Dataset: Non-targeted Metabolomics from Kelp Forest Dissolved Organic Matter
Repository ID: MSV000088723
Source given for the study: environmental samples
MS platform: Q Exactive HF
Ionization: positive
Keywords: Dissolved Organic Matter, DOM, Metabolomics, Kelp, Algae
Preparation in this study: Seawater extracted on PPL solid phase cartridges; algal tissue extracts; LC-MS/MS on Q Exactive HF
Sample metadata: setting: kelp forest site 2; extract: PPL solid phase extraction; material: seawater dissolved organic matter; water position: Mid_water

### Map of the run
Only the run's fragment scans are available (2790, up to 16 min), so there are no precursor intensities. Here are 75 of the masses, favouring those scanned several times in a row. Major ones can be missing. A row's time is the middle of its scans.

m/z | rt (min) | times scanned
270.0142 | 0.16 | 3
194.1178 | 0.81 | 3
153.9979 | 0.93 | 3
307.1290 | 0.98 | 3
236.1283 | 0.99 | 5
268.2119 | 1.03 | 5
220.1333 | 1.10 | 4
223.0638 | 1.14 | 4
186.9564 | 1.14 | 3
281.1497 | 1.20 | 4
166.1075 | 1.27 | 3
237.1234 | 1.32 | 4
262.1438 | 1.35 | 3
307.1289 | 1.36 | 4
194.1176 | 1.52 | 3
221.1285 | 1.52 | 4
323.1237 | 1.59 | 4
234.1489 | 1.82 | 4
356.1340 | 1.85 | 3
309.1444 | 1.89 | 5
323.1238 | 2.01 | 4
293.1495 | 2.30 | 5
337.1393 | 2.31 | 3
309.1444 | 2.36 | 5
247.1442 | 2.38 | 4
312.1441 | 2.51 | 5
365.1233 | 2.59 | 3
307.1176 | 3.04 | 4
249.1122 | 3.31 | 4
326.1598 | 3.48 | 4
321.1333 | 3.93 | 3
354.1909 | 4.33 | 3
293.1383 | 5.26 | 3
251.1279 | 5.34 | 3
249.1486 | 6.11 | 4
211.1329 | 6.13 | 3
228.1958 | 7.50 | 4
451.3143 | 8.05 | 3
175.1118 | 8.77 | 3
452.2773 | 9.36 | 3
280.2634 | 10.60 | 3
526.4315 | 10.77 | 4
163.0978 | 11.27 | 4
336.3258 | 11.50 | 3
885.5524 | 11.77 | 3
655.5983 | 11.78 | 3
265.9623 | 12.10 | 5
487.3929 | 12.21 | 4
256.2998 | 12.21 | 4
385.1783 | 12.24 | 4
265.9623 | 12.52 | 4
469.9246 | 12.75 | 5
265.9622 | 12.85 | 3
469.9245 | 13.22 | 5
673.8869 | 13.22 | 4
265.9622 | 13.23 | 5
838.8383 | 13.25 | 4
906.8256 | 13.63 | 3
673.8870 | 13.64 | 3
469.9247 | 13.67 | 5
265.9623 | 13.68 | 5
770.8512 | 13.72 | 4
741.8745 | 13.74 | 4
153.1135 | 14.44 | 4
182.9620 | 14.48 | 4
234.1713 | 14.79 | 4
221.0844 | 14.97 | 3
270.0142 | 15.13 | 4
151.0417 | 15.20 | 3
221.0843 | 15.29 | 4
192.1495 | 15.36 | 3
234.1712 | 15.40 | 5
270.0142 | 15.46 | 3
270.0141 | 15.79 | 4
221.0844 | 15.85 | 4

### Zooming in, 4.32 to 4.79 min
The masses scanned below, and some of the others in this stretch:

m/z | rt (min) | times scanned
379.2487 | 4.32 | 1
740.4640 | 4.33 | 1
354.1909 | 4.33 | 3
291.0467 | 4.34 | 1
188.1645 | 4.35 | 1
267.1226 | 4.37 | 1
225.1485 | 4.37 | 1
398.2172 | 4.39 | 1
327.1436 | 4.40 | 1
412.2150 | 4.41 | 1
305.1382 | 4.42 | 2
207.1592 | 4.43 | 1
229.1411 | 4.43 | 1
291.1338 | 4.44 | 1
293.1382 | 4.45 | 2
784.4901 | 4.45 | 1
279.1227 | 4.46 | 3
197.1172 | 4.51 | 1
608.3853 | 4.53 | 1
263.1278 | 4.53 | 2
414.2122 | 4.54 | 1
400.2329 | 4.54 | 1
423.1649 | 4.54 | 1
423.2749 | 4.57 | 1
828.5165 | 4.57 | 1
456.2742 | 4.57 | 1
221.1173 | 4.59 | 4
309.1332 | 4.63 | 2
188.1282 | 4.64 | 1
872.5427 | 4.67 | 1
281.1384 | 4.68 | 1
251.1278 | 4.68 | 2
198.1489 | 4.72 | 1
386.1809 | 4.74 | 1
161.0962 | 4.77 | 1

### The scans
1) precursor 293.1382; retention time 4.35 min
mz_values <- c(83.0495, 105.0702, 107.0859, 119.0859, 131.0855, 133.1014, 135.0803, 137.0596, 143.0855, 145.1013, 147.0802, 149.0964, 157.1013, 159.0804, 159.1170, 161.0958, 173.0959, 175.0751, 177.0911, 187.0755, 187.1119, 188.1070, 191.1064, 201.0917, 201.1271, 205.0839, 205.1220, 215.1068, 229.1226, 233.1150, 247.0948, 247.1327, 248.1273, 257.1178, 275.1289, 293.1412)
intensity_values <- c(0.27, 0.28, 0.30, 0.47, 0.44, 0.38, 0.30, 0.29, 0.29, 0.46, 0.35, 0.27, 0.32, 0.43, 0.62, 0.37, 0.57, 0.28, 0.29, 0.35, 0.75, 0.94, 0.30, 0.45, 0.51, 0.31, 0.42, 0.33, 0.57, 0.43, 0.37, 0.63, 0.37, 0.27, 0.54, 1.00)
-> Mass differences fit H2O to 275.1289, CH2O2 to 247.1327, CH2O2 + H2O to 229.1226, C6H10O5 to 131.0855. Fragments with one fitting formula: 159.1170 C12H15+, 159.0804 C11H11O+, 157.1013 C12H13+, 149.0964 C10H13O+, 145.1013 C11H13+, 143.0855 C11H11+, 133.1014 C10H13+, 131.0855 C10H11+, 119.0859 C9H11+, 107.0859 C8H11+, 105.0702 C8H9+, 83.0495 C5H7O+.

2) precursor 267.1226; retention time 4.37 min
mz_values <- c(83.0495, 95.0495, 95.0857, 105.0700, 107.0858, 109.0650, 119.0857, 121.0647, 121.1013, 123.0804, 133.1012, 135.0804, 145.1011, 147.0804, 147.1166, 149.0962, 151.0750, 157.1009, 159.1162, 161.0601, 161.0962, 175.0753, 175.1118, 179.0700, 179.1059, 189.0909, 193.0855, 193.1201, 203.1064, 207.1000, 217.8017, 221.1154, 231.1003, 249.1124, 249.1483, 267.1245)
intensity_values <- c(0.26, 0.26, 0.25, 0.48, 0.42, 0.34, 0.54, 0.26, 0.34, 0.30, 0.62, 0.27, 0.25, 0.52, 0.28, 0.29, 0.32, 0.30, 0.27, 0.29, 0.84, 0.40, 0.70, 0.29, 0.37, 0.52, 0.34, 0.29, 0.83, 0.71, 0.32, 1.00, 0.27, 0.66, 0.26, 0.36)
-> Likely formula C14H18O5 ([M+H]+, ion C14H19O5+).
Chance of each structure for C14H18O5 [M+H]+: 0.16 CC1C(=O)OC2C(=O)C3(CCC(=O)O3)C(C)CCC12; 0.05 CC12CCC3OC3(C)C(=O)CC3CC(=O)OC3C1O2 (in silico); 0.79 none of these
Peaks: m/z 83.0495 C5H7O+; m/z 95.0495 C6H7O+; m/z 95.0857 C7H11+; m/z 105.0700 C8H9+; m/z 107.0858 C8H11+; m/z 109.0650 C7H9O+; m/z 119.0857 C9H11+; m/z 121.0647 C8H9O+; m/z 121.1013 C9H13+; m/z 123.0804 C8H11O+; m/z 133.1012 C10H13+; m/z 135.0804 C9H11O+; m/z 145.1011 C11H13+; m/z 147.0804 C10H11O+; m/z 147.1166 C11H15+; m/z 149.0962 C10H13O+; m/z 151.0750 C9H11O2+; m/z 157.1009 C12H13+; m/z 161.0601 C10H9O2+; m/z 161.0962 C11H13O+; m/z 175.0753 C11H11O2+ loss of C3H8O3; m/z 175.1118 C12H15O+ loss of C2H4O4; m/z 179.0700 C10H11O3+ loss of C4H8O2; m/z 189.0909 C12H13O2+ loss of C2H6O3; m/z 193.0855 C11H13O3+ loss of C3H6O2; m/z 203.1064 C13H15O2+ loss of CH2O2 + H2O; m/z 249.1124 C14H17O4+ loss of H2O; m/z 267.1245 C14H19O5+ (precursor)

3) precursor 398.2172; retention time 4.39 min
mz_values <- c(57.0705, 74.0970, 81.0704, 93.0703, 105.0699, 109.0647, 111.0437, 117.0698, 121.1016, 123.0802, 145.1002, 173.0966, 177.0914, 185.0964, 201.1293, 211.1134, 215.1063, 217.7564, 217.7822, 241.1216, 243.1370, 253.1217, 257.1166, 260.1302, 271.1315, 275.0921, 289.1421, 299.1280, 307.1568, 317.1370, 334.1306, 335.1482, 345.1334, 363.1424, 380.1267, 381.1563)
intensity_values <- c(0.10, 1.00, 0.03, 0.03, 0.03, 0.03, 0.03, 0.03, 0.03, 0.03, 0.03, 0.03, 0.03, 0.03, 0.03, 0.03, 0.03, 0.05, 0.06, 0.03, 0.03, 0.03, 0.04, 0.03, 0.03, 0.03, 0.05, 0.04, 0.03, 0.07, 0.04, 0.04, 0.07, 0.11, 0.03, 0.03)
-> Best ion formula, uncertain: C20H32NO7+.
Peaks: m/z 57.0705 C4H9+; m/z 74.0970 C4H12N+; m/z 299.1280 C18H19O4+

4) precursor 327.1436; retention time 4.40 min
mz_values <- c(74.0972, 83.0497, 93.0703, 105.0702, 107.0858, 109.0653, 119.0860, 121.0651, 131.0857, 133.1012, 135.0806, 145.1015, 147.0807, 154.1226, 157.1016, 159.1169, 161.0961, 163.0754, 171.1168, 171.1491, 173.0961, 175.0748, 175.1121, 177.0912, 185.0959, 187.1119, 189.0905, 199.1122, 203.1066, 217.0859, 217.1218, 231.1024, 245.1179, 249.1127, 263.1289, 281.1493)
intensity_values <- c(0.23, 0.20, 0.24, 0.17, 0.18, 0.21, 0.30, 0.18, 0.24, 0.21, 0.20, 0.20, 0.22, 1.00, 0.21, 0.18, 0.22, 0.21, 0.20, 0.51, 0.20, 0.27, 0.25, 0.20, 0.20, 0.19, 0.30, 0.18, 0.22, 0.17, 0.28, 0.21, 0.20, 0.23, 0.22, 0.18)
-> Best ion formula, uncertain: C16H23O7+.
Peaks: m/z 83.0497 C5H7O+; m/z 93.0703 C7H9+; m/z 105.0702 C8H9+; m/z 107.0858 C8H11+; m/z 109.0653 C7H9O+; m/z 119.0860 C9H11+; m/z 121.0651 C8H9O+; m/z 131.0857 C10H11+; m/z 133.1012 C10H13+; m/z 135.0806 C9H11O+; m/z 145.1015 C11H13+; m/z 147.0807 C10H11O+; m/z 157.1016 C12H13+; m/z 159.1169 C12H15+; m/z 161.0961 C11H13O+; m/z 163.0754 C10H11O2+; m/z 171.1168 C13H15+; m/z 173.0961 C12H13O+; m/z 175.1121 C12H15O+; m/z 177.0912 C11H13O2+; m/z 185.0959 C13H13O+; m/z 187.1119 C13H15O+; m/z 199.1122 C14H15O+; m/z 203.1066 C13H15O2+; m/z 217.0859 C13H13O3+; m/z 231.1024 C14H15O3+; m/z 245.1179 C15H17O3+; m/z 249.1127 C14H17O4+ loss of C2H6O3; m/z 263.1289 C15H19O4+ loss of CH2O2 + H2O

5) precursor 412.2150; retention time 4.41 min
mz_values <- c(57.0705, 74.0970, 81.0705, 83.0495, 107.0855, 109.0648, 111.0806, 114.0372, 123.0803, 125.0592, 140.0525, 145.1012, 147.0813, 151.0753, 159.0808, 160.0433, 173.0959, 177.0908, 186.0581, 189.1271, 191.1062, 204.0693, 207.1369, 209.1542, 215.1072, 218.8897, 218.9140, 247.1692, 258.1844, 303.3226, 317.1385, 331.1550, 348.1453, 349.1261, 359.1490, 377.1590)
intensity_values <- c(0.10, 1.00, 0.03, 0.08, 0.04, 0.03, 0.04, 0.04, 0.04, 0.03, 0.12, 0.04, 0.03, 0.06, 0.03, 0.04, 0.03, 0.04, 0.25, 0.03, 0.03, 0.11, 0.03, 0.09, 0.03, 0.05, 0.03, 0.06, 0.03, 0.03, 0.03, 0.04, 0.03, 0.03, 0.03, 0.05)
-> Fragments with one fitting formula: 83.0495 C5H7O+, 74.0970 C4H12N+, 57.0705 C4H9+.

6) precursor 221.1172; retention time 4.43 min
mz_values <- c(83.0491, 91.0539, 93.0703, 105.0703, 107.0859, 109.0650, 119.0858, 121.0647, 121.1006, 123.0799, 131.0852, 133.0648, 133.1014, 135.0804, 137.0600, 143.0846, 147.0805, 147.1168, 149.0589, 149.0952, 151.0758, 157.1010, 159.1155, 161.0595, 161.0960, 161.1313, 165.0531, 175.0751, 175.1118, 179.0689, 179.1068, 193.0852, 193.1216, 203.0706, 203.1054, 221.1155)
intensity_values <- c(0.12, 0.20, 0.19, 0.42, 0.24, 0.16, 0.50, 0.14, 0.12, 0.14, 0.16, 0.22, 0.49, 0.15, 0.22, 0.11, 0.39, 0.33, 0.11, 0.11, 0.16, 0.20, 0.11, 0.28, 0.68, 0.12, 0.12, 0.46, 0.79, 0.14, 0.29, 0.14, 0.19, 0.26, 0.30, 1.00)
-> Mass differences fit CH2O2 to 175.1118, C2H6O to 175.0751, C2H4O2 to 161.0960, C2H2O3 to 147.1168. Fragments with one fitting formula: 151.0758 C9H11O2+, 147.1168 C11H15+, 147.0805 C10H11O+, 137.0600 C8H9O2+, 135.0804 C9H11O+, 133.1014 C10H13+, 133.0648 C9H9O+, 121.0647 C8H9O+, 119.0858 C9H11+, 109.0650 C7H9O+, 107.0859 C8H11+, 105.0703 C8H9+, 93.0703 C7H9+, 83.0491 C5H7O+.

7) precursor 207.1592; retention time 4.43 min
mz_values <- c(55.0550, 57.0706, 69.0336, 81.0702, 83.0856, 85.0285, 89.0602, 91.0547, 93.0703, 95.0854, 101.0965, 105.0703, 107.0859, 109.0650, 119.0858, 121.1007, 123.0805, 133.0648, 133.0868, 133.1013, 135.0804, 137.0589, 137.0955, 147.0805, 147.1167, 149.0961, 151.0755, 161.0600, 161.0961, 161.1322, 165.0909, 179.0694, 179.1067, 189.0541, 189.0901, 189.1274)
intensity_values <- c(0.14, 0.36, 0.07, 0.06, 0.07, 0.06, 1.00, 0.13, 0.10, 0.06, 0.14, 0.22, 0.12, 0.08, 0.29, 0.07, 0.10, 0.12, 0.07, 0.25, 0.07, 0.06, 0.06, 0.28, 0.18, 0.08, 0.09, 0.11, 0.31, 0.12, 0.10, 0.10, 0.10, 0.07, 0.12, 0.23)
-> [M+H]+ of C10H22O4; probably Triethylene glycol monobutyl ether, CCCCOCCOCCOCCO or a near isomer.
Chance of each structure for C10H22O4 [M+H]+: 0.50 Triethylene glycol monobutyl ether, CCCCOCCOCCOCCO; 0.50 none of these
Peaks: m/z 55.0550 C4H7+; m/z 57.0706 C4H9+; m/z 69.0336 C4H5O+; m/z 81.0702 C6H9+; m/z 83.0856 C6H11+; m/z 85.0285 C4H5O2+; m/z 89.0602 C4H9O2+; m/z 91.0547 C7H7+; m/z 93.0703 C7H9+; m/z 95.0854 C7H11+; m/z 101.0965 C6H13O+; m/z 105.0703 C8H9+; m/z 107.0859 C8H11+; m/z 109.0650 C7H9O+; m/z 119.0858 C9H11+; m/z 121.1007 C9H13+; m/z 123.0805 C8H11O+; m/z 133.0868 C6H13O3+ loss of C4H10O; m/z 137.0955 C9H13O+

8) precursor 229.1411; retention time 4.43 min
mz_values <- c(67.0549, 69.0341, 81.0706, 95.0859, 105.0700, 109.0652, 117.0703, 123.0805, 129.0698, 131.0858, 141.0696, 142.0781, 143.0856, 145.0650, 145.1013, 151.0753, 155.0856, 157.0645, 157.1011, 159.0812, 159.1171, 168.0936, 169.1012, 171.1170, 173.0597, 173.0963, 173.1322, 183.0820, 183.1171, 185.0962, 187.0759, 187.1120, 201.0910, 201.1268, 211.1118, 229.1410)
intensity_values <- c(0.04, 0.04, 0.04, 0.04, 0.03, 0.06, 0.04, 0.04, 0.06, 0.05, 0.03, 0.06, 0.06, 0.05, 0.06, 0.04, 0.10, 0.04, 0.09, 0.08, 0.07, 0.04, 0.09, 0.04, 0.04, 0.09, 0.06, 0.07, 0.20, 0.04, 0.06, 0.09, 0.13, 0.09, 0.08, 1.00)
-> Comes out with scan 7, and together they fit one molecule, C10H22O4, as [M+H]+ there and [M+Na]+ here. So this ion is probably C10H22NaO4+.

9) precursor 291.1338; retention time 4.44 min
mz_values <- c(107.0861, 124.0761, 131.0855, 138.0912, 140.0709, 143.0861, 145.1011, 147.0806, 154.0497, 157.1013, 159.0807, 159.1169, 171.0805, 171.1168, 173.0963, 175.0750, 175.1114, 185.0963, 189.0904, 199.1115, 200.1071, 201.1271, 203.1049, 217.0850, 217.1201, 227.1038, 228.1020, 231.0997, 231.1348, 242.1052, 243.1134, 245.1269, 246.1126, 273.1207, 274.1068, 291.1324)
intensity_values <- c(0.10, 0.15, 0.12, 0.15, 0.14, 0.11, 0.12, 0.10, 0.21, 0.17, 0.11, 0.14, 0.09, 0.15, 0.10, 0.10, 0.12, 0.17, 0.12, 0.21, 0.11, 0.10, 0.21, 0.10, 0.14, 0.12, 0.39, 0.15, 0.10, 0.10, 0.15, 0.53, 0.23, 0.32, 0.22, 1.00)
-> Mass differences fit CH3NO to 246.1126. Fragments with one fitting formula: 171.1168 C13H15+, 171.0805 C12H11O+, 159.1169 C12H15+, 157.1013 C12H13+, 143.0861 C11H11+, 140.0709 C7H10NO2+, 138.0912 C8H12NO+, 131.0855 C10H11+, 124.0761 C7H10NO+, 107.0861 C8H11+.

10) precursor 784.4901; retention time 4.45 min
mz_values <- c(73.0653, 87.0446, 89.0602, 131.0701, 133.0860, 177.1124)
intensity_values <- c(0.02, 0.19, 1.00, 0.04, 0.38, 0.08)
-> Likely HO-PEG17-OH, OCCOCCOCCOCCOCCOCCOCCOCCOCCOCCOCCOCCOCCOCCOCCOCCOCCO (C34H70O18, [M+NH4]+). Likely class: Organooxygen compounds.
Chance of each structure for C34H70O18 [M+NH4]+: 0.87 HO-PEG17-OH, OCCOCCOCCOCCOCCOCCOCCOCCOCCOCCOCCOCCOCCOCCOCCOCCOCCO; 0.13 none of these
Peaks: m/z 87.0446 C4H7O2+; m/z 89.0602 C4H9O2+ (piece *CCOCCO); m/z 133.0860 C6H13O3+ (piece *CCOCCOCCO); m/z 177.1124 C8H17O4+ (piece *CCOCCOCCOCCO)

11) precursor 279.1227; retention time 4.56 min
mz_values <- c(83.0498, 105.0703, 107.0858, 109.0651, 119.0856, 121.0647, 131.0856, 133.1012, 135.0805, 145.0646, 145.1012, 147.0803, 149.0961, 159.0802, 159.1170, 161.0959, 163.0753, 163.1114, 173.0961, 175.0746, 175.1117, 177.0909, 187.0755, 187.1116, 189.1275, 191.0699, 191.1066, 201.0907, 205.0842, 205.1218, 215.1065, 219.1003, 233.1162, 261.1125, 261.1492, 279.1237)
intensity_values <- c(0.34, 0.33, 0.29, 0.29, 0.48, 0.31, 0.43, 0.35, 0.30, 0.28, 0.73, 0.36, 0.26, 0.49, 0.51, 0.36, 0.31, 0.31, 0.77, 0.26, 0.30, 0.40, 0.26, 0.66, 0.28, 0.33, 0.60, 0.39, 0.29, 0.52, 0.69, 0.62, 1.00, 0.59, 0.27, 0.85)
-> Ion formula C15H19O5+; adduct and structure open.
Peaks: m/z 83.0498 C5H7O+; m/z 105.0703 C8H9+; m/z 107.0858 C8H11+; m/z 109.0651 C7H9O+; m/z 119.0856 C9H11+; m/z 121.0647 C8H9O+; m/z 131.0856 C10H11+; m/z 133.1012 C10H13+; m/z 135.0805 C9H11O+; m/z 145.0646 C10H9O+; m/z 145.1012 C11H13+; m/z 147.0803 C10H11O+; m/z 149.0961 C10H13O+; m/z 159.0802 C11H11O+; m/z 159.1170 C12H15+; m/z 161.0959 C11H13O+; m/z 163.0753 C10H11O2+; m/z 163.1114 C11H15O+; m/z 173.0961 C12H13O+; m/z 175.1117 C12H15O+; m/z 177.0909 C11H13O2+; m/z 187.0755 C12H11O2+ loss of C3H8O3; m/z 187.1116 C13H15O+ loss of C2H4O4; m/z 189.1275 C13H17O+ loss of C2H2O4; m/z 191.0699 C11H11O3+ loss of C4H8O2; m/z 191.1066 C12H15O2+ loss of C3H4O3; m/z 201.0907 C13H13O2+ loss of C2H6O3; m/z 215.1065 C14H15O2+ loss of CH2O2 + H2O; m/z 261.1125 C15H17O4+ loss of H2O; m/z 279.1237 C15H19O5+ (precursor)

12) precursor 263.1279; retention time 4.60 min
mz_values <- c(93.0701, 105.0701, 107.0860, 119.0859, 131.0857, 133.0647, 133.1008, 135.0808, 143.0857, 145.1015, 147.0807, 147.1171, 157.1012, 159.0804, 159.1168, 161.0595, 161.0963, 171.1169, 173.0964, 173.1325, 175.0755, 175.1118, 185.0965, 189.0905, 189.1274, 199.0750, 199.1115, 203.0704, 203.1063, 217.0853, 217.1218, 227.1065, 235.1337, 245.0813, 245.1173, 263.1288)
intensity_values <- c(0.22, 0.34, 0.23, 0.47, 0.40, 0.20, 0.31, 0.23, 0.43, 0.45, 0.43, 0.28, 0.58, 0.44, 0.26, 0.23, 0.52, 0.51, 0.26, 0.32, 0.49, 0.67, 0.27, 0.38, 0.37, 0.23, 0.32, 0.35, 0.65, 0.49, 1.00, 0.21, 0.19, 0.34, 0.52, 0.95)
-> Ion formula C15H19O4+; adduct and structure open.
Peaks: m/z 93.0701 C7H9+; m/z 105.0701 C8H9+; m/z 107.0860 C8H11+; m/z 119.0859 C9H11+; m/z 131.0857 C10H11+; m/z 133.0647 C9H9O+; m/z 133.1008 C10H13+; m/z 135.0808 C9H11O+; m/z 143.0857 C11H11+; m/z 145.1015 C11H13+; m/z 147.0807 C10H11O+; m/z 147.1171 C11H15+; m/z 157.1012 C12H13+; m/z 159.0804 C11H11O+; m/z 159.1168 C12H15+; m/z 161.0595 C10H9O2+; m/z 161.0963 C11H13O+; m/z 171.1169 C13H15+ loss of C2H4O4; m/z 173.0964 C12H13O+ loss of C3H6O3; m/z 173.1325 C13H17+ loss of C2H2O4; m/z 175.0755 C11H11O2+ loss of C4H8O2; m/z 175.1118 C12H15O+ loss of C3H4O3; m/z 185.0965 C13H13O+ loss of C2H6O3; m/z 189.1274 C13H17O+ loss of C2H2O3; m/z 199.0750 C13H11O2+; m/z 199.1115 C14H15O+ loss of CH2O2 + H2O; m/z 203.0704 C12H11O3+ loss of C3H8O; m/z 203.1063 C13H15O2+ loss of C2H4O2; m/z 227.1065 C15H15O2+ loss of 2 H2O; m/z 235.1337 C14H19O3+ loss of CO; m/z 245.1173 C15H17O3+ loss of H2O; m/z 263.1288 C15H19O4+ (precursor)

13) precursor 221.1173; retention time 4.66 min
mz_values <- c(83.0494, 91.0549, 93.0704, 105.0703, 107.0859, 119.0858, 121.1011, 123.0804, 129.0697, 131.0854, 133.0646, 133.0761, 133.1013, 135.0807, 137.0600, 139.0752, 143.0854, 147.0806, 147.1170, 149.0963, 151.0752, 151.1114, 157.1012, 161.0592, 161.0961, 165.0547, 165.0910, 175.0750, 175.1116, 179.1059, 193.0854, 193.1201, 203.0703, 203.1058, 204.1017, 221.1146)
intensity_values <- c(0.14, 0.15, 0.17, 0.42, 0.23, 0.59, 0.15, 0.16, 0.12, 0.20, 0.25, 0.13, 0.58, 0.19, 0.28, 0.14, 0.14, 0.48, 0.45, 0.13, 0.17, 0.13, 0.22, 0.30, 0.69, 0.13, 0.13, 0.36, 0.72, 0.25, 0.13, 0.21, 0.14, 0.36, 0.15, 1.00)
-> Mass differences fit CH2O2 to 175.1116, C2H6O to 175.0750, C2H4O2 to 161.0961, C2H2O3 to 147.1170. Fragments with one fitting formula: 161.0961 C11H13O+, 157.1012 C12H13+, 149.0963 C10H13O+, 147.1170 C11H15+, 147.0806 C10H11O+, 143.0854 C11H11+, 137.0600 C8H9O2+, 135.0807 C9H11O+, 133.1013 C10H13+, 131.0854 C10H11+, 123.0804 C8H11O+, 121.1011 C9H13+, 119.0858 C9H11+, 107.0859 C8H11+, 105.0703 C8H9+, 93.0704 C7H9+, 91.0549 C7H7+, 83.0494 C5H7O+.

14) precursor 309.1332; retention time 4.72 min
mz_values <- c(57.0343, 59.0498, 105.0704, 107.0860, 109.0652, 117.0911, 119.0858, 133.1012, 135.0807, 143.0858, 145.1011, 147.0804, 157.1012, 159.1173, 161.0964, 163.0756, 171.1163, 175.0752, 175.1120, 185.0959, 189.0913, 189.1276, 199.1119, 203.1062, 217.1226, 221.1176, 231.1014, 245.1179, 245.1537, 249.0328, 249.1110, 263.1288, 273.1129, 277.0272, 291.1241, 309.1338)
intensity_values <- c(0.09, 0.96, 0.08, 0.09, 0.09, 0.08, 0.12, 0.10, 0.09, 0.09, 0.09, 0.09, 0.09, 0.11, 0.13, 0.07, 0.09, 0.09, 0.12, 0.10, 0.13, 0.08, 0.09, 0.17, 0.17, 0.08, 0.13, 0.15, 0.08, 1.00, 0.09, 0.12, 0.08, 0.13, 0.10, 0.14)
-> Likely formula C16H20O6 ([M+H]+, ion C16H21O6+).
Peaks: m/z 57.0343 C3H5O+; m/z 59.0498 C3H7O+; m/z 105.0704 C8H9+; m/z 107.0860 C8H11+; m/z 109.0652 C7H9O+; m/z 117.0911 C6H13O2+; m/z 119.0858 C9H11+; m/z 133.1012 C10H13+; m/z 135.0807 C9H11O+; m/z 143.0858 C11H11+; m/z 145.1011 C11H13+; m/z 147.0804 C10H11O+; m/z 157.1012 C12H13+; m/z 159.1173 C12H15+; m/z 161.0964 C11H13O+; m/z 163.0756 C10H11O2+; m/z 171.1163 C13H15+; m/z 175.0752 C11H11O2+; m/z 175.1120 C12H15O+; m/z 185.0959 C13H13O+; m/z 189.0913 C12H13O2+; m/z 189.1276 C13H17O+; m/z 199.1119 C14H15O+; m/z 217.1226 C14H17O2+ loss of C2H4O4; m/z 221.1176 C13H17O3+ loss of C3H4O3; m/z 231.1014 C14H15O3+ loss of C2H6O3; m/z 245.1179 C15H17O3+ loss of CH2O2 + H2O; m/z 263.1288 C15H19O4+ loss of CH2O2; m/z 273.1129 C16H17O4+ loss of 2 H2O; m/z 291.1241 C16H19O5+ loss of H2O; m/z 309.1338 C16H21O6+ (precursor)

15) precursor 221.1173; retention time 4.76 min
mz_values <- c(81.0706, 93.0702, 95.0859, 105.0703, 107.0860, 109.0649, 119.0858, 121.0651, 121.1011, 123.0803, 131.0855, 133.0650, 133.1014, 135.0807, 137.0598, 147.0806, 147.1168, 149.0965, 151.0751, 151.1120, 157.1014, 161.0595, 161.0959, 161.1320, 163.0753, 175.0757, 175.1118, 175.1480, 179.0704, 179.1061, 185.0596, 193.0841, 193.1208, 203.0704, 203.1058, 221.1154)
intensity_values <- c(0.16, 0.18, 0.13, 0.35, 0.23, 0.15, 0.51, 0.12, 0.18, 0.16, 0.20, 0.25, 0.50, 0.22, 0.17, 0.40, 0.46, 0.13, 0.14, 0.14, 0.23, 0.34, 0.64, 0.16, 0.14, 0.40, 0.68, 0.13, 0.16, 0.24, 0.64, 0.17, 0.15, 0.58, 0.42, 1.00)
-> Mass differences fit CH2O2 to 175.1118, C2H6O to 175.0757, C2H4O2 to 161.0959, C2H2O3 to 147.1168. Fragments with one fitting formula: 157.1014 C12H13+, 151.1120 C10H15O+, 149.0965 C10H13O+, 147.1168 C11H15+, 147.0806 C10H11O+, 135.0807 C9H11O+, 133.1014 C10H13+, 131.0855 C10H11+, 123.0803 C8H11O+, 121.1011 C9H13+, 121.0651 C8H9O+, 119.0858 C9H11+, 109.0649 C7H9O+, 107.0860 C8H11+, 105.0703 C8H9+, 95.0859 C7H11+, 93.0702 C7H9+.

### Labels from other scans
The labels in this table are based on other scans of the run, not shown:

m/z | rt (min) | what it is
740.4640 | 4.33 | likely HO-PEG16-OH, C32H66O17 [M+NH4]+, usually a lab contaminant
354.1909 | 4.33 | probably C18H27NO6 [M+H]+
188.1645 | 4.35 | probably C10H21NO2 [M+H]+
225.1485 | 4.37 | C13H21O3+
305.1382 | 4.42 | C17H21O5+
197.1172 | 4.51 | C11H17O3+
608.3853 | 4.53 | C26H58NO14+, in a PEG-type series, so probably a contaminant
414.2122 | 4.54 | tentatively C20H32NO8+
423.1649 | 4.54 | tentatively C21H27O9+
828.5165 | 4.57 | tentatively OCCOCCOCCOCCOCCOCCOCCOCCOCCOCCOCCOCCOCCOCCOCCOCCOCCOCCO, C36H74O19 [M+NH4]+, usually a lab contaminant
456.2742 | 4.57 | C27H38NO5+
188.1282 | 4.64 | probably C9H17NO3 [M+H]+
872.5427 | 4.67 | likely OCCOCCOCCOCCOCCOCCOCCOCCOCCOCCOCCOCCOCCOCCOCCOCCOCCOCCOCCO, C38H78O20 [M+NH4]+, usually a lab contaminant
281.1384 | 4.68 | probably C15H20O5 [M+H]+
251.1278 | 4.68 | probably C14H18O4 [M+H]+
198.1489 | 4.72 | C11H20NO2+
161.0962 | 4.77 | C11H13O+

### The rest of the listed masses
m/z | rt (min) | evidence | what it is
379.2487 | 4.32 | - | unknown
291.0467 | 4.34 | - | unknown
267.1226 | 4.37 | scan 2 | probably C14H18O5 [M+H]+
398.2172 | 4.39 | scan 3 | tentatively C20H32NO7+
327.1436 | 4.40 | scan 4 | tentatively C16H23O7+
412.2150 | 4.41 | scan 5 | unknown
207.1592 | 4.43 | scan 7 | likely Triethylene glycol monobutyl ether or an isomer, C10H22O4 [M+H]+, usually a lab contaminant
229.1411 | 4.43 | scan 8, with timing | probably [M+Na]+ of the molecule that gives 207.1592 (likely Triethylene glycol monobutyl ether or an isomer), usually a lab contaminant
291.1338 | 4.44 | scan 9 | unknown
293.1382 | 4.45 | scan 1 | unknown
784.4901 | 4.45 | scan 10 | likely HO-PEG17-OH, C34H70O18 [M+NH4]+, usually a lab contaminant
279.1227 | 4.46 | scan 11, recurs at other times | C15H19O5+ (perhaps background, or a peak's tail)
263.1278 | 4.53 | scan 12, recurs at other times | C15H19O4+ (perhaps background, or a peak's tail)
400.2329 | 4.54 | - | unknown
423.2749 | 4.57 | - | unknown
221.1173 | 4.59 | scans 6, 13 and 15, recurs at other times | unknown (perhaps background, or a peak's tail)
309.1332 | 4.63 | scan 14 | probably C16H20O6 [M+H]+
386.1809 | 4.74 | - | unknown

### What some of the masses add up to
- At 4.43 min, 2 masses probably come from one molecule, likely Triethylene glycol monobutyl ether or an isomer (C10H22O4), usually a lab contaminant: 207.1592 [M+H]+ and 229.1411 [M+Na]+.